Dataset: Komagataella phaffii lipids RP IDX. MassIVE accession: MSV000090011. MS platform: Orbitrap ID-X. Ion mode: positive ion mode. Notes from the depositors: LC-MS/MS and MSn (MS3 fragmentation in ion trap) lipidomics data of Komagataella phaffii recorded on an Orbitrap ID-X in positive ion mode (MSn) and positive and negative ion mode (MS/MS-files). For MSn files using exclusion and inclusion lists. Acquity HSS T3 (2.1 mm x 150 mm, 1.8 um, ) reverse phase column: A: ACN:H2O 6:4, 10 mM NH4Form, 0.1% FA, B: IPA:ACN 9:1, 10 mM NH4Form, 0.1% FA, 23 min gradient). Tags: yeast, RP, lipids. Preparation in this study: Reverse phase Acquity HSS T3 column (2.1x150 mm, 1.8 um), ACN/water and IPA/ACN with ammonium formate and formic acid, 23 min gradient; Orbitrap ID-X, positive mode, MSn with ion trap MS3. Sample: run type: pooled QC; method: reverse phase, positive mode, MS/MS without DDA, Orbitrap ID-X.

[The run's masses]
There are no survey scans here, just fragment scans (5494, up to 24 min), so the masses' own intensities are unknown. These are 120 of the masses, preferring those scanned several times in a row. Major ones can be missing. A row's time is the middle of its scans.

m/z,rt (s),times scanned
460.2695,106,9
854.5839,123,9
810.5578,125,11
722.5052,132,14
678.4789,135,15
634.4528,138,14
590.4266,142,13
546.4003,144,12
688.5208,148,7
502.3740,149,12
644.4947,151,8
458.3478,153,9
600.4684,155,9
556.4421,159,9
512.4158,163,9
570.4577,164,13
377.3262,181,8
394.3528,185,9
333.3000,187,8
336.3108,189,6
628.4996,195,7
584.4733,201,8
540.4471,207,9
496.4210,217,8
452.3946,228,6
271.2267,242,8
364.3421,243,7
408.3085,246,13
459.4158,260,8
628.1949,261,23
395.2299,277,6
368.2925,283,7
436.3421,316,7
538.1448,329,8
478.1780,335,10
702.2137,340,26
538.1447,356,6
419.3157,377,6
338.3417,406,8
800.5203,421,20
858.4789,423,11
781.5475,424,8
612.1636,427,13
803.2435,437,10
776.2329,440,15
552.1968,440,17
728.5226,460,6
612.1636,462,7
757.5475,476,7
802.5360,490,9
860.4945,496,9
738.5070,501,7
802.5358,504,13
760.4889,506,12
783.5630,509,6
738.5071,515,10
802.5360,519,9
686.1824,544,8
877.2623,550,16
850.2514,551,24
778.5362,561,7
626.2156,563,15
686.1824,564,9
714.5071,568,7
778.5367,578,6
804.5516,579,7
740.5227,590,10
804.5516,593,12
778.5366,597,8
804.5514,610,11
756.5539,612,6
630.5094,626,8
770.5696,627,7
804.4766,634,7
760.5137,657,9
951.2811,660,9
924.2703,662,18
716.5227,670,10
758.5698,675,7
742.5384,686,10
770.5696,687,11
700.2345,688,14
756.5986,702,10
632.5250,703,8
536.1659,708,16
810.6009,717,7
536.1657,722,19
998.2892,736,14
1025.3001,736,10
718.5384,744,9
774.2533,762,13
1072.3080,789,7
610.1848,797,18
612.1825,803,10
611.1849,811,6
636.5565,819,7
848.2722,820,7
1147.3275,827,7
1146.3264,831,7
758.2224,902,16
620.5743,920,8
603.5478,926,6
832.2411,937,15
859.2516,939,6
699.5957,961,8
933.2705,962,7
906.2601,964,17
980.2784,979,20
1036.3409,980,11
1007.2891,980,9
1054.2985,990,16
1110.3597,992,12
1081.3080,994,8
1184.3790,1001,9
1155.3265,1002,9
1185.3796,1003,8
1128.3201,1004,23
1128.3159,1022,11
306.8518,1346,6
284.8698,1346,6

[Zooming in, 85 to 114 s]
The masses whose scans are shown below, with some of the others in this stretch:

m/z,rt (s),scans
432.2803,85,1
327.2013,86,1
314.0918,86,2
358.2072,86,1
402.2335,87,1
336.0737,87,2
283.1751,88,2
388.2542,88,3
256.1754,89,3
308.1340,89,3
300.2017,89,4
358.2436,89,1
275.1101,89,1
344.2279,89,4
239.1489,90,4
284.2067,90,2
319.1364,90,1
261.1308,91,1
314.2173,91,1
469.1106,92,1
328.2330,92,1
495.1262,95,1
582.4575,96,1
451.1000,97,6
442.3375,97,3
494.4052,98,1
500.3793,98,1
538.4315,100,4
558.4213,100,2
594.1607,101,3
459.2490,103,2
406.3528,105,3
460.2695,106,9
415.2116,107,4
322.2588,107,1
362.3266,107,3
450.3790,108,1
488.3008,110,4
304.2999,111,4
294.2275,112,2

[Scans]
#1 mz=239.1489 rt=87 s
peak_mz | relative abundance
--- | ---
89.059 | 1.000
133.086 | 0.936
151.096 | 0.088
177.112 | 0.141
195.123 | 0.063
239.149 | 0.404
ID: Ion formula C10H23O6+; adduct and structure open. Class: Organooxygen compounds. Possibly formed in the source.
Peaks:
239.149 precursor
195.123 C8H19O5+ (loss of C2H4O)
177.112 C8H17O4+ (loss of C2H6O2)
151.096 C6H15O4+ (loss of C4H8O2)
133.086 C6H13O3+ (loss of C4H10O3)
89.059 C4H9O2+ (loss of C6H14O4)

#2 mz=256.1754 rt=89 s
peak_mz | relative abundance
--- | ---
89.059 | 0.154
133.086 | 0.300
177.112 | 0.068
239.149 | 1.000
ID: [M+NH4]+ of C10H22O6, probably pentaethylene glycol, OCCOCCOCCOCCOCCO. Class: Organooxygen compounds.
Peaks:
239.149 C10H23O6+ (loss of NH3)
177.112 C8H17O4+
133.086 C6H13O3+
89.059 C4H9O2+
Possible structures for C10H22O6 [M+NH4]+ (probability):
pentaethylene glycol, OCCOCCOCCOCCOCCO: 90%
something else: 10%

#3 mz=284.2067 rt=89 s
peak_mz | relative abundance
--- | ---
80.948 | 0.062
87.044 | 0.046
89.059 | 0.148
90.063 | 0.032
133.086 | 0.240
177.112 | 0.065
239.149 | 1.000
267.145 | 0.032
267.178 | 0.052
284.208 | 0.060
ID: [M+NH4]+ of C12H26O6; best candidate, uncertain: 3,6,9,12,15-Pentaoxaheptadecan-1-ol, CCOCCOCCOCCOCCOCCO.
Peaks:
284.208 precursor
239.149 C10H23O6+ (loss of C2H7N)
133.086 C6H13O3+
89.059 C4H9O2+
87.044 C4H7O2+
Possible structures for C12H26O6 [M+NH4]+ (probability):
3,6,9,12,15-Pentaoxaheptadecan-1-ol, CCOCCOCCOCCOCCOCCO: 52%
something else: 48%

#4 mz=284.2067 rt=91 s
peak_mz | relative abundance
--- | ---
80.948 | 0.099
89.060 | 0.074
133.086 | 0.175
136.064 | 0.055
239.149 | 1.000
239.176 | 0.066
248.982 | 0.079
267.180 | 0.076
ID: Likely formula C12H26O6 ([M+NH4]+, ion C12H30NO6+). Class: Organooxygen compounds.
Peaks:
267.180 C12H27O6+ (loss of NH3)
239.149 C10H23O6+ (loss of C2H7N)
133.086 C6H13O3+
89.060 C4H9O2+
Possible structures for C12H26O6 [M+NH4]+ (probability):
3,6,9,12,15-Pentaoxaheptadecan-1-ol, CCOCCOCCOCCOCCOCCO: 29%
something else: 71%

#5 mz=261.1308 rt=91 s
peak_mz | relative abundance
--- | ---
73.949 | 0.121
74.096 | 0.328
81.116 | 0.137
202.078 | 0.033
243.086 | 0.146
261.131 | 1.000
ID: Elutes with scan 2, and the two masses fit one molecule, C10H22O6, as [M+NH4]+ there and [M+Na]+ here. That would make the ion C10H22NaO6+.

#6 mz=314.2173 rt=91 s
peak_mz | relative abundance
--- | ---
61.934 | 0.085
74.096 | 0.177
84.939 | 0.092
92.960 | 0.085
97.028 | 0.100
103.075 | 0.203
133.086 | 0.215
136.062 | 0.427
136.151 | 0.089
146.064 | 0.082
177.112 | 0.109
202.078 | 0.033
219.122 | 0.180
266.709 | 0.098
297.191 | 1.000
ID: Losses from the precursor: NH3 to 297.191. Fragments with one fitting formula: 103.075 C5H11O2+, 97.028 C5H5O2+, 74.096 C4H12N+. Formula: undetermined. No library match.

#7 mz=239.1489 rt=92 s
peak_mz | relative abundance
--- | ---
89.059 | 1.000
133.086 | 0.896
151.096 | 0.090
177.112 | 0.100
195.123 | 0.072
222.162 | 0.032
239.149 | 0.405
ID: Appears at about the same time as scan 2, and together they fit one molecule, C10H22O6, as [M+NH4]+ there and [M+H]+ here. So this ion is probably C10H23O6+.
Peaks:
239.149 precursor
195.123 C8H19O5+ (loss of C2H4O)
177.112 C8H17O4+ (loss of C2H6O2)
151.096 C6H15O4+ (loss of C4H8O2)
133.086 C6H13O3+ (loss of C4H10O3)
89.059 C4H9O2+ (loss of C6H14O4)

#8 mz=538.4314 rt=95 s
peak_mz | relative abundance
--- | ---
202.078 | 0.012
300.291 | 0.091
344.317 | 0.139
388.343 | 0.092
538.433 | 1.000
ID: Ion formula probably C28H60NO8+. This scan alone may not settle the call.

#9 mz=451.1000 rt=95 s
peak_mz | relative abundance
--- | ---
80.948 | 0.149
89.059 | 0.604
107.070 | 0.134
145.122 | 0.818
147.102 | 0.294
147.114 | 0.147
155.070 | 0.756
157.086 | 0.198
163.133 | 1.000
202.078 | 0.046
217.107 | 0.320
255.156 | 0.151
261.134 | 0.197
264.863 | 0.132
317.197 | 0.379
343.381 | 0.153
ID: Fragments with one fitting formula: 157.086 C8H13O3+, 155.070 C8H11O3+, 145.122 C8H17O2+, 107.070 C4H11O3+, 89.059 C4H9O2+. Formula: undetermined. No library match.

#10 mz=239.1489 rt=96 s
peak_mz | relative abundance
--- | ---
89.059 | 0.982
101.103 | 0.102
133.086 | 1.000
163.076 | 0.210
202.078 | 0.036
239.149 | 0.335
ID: Elutes with scan 2, and together they fit one molecule, C10H22O6, as [M+NH4]+ there and [M+H]+ here. [M+H]+ of C10H22O6; best candidate, uncertain: pentaethylene glycol, OCCOCCOCCOCCOCCO.
Peaks:
239.149 precursor
133.086 C6H13O3+ (loss of C4H10O3)
89.059 C4H9O2+ (loss of C6H14O4)
Possible structures for C10H22O6 [M+H]+ (probability):
pentaethylene glycol, OCCOCCOCCOCCOCCO: 52%
something else: 48%

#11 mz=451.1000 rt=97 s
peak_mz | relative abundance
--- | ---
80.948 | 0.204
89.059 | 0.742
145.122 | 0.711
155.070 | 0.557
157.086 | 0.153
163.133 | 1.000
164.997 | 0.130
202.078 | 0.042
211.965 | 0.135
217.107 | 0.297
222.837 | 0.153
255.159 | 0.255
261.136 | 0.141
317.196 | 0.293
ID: Fragments with one fitting formula: 163.133 C8H19O3+, 155.070 C8H11O3+, 145.122 C8H17O2+, 89.059 C4H9O2+. Formula: undetermined. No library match.

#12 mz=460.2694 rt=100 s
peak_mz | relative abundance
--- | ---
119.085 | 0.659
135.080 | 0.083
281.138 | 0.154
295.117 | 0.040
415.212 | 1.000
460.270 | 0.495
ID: Ion formula probably C26H38NO6+.

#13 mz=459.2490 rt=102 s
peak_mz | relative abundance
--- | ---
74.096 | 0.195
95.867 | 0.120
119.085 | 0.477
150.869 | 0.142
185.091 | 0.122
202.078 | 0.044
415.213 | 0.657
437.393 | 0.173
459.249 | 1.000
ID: Fragments with one fitting formula: 119.085 C9H11+, 74.096 C4H12N+. Formula: undetermined. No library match.

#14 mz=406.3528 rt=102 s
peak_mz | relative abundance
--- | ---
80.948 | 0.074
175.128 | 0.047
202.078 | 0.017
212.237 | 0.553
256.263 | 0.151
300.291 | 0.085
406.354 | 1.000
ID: Likely formula C22H47NO5 ([M+H]+, ion C22H48NO5+).
Peaks:
406.354 precursor
256.263 C16H34NO+ (loss of C6H14O4)
212.237 C14H30N+ (loss of C8H18O5)
Possible structures for C22H47NO5 [M+H]+ (probability):
CCCCCCCCCCCCNCCOCCOCCOCCOCCO (in silico): 15%
something else: 85%

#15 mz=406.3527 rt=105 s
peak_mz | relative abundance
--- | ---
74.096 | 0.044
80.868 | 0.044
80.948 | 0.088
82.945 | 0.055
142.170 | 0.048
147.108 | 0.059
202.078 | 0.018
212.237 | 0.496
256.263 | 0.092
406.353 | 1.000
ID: Likely formula C22H47NO5 ([M+H]+, ion C22H48NO5+).
Peaks:
406.353 precursor
256.263 C16H34NO+ (loss of C6H14O4)
212.237 C14H30N+ (loss of C8H18O5)
74.096 C4H12N+
Possible structures for C22H47NO5 [M+H]+ (probability):
CCCCCCCCCCCCNCCOCCOCCOCCOCCO (in silico): 15%
something else: 85%

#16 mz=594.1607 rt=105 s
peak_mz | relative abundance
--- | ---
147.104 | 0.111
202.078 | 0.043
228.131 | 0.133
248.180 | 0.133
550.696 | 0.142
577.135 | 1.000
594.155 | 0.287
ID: Ranked ion formulas (unconfirmed): C25H31F3NO10S+, score 0.20. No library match.

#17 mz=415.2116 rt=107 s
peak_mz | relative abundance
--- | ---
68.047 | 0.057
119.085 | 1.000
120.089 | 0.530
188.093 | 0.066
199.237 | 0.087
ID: Ion formula probably C24H31O6+.
Peaks:
119.085 C9H11+

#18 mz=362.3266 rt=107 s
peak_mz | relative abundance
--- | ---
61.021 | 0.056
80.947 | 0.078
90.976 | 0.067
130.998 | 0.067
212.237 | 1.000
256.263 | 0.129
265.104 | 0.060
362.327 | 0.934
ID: Ranked ion formulas (unconfirmed): C20H44NO4+, score 0.76. Assuming C20H44NO4+: assigned ions: 256.263 C16H34NO+, 212.237 C14H30N+. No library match.

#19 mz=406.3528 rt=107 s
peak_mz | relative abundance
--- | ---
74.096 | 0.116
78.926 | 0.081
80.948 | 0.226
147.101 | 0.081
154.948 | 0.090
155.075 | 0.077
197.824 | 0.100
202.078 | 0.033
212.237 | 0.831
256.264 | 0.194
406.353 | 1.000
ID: Likely formula C22H47NO5 ([M+H]+, ion C22H48NO5+).
Peaks:
406.353 precursor
256.264 C16H34NO+ (loss of C6H14O4)
212.237 C14H30N+ (loss of C8H18O5)
147.101 C7H15O3+
74.096 C4H12N+
Possible structures for C22H47NO5 [M+H]+ (probability):
CCCCCCCCCCCCNCCOCCOCCOCCOCCO (in silico): 15%
something else: 85%

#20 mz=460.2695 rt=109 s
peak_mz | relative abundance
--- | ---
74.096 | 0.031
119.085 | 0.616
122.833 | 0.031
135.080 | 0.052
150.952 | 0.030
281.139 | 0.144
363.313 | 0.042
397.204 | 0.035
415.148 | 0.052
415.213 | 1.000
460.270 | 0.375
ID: Ion formula probably C26H38NO6+.

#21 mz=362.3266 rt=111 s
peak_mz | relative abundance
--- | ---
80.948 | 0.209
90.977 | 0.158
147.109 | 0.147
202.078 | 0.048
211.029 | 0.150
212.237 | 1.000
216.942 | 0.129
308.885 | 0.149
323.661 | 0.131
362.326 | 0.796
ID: Ion formula probably C20H44NO4+.

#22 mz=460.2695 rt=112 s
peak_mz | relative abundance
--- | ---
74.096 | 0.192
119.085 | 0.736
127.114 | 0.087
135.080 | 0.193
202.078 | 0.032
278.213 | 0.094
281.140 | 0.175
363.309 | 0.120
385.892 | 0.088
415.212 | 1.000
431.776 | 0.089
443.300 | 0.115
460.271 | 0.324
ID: Ion formula probably C26H38NO6+.
Peaks:
460.271 precursor
415.212 C24H31O6+ (loss of C2H7N)
281.140 C18H19NO2+•
135.080 C9H11O+
119.085 C9H11+
74.096 C4H12N+

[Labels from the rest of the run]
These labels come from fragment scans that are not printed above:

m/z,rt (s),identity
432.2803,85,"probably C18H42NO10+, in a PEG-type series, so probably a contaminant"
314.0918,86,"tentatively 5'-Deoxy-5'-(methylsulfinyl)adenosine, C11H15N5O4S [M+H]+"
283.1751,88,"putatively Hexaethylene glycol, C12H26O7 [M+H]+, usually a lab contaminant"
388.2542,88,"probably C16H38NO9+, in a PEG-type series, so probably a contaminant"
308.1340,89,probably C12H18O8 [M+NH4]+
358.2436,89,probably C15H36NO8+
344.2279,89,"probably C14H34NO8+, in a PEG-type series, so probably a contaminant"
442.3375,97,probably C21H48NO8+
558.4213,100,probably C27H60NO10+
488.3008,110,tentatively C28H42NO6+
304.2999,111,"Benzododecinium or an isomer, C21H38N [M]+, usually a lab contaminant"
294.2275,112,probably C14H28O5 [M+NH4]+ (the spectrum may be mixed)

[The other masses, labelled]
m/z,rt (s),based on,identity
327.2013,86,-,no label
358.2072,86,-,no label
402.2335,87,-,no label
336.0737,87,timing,probably [M+Na]+ of the molecule that gives 314.0918 (tentatively 5'-Deoxy-5'-(methylsulfinyl)adenosine)
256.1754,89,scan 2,"likely pentaethylene glycol, C10H22O6 [M+NH4]+, usually a lab contaminant"
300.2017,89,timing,"probably [M+NH4]+ of the molecule that gives 283.1751 (putatively Hexaethylene glycol), usually a lab contaminant"
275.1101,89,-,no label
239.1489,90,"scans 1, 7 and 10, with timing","probably [M+H]+ of the molecule that gives 256.1754 (likely pentaethylene glycol), usually a lab contaminant"
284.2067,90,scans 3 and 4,"tentatively 3,6,9,12,15-Pentaoxaheptadecan-1-ol, C12H26O6 [M+NH4]+, usually a lab contaminant"
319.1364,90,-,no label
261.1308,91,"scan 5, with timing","probably [M+Na]+ of the molecule that gives 256.1754 (likely pentaethylene glycol), usually a lab contaminant"
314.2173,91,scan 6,no label
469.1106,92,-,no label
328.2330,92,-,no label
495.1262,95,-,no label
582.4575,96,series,"likely an ethoxylated polymer, in a series with steps of C2H4O"
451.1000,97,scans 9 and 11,no label
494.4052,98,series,"likely an ethoxylated polymer, in a series with steps of C2H4O"
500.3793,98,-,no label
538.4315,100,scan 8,"tentatively C28H60NO8+, in a PEG-type series, so probably a contaminant"
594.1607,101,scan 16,no label
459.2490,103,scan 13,no label
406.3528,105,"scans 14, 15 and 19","probably C22H47NO5 [M+H]+, in a PEG-type series, so probably a contaminant"
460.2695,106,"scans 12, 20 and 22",tentatively C26H38NO6+
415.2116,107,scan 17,tentatively C24H31O6+
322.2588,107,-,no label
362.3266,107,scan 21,"tentatively C20H44NO4+, in a PEG-type series, so probably a contaminant"
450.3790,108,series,"likely an ethoxylated polymer, in a series with steps of C2H4O"

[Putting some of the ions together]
- At 86 s, 2 masses probably come from one molecule, tentatively 5'-Deoxy-5'-(methylsulfinyl)adenosine (C11H15N5O4S): 314.0918 [M+H]+ and 336.0737 [M+Na]+.
- At 88 s, 2 masses probably come from one molecule, putatively Hexaethylene glycol (C12H26O7), usually a lab contaminant: 283.1751 [M+H]+ and 300.2017 [M+NH4]+.
- At 89 s, 3 masses probably come from one molecule, likely pentaethylene glycol (C10H22O6), usually a lab contaminant: 256.1754 [M+NH4]+, 239.1489 [M+H]+ and 261.1308 [M+Na]+.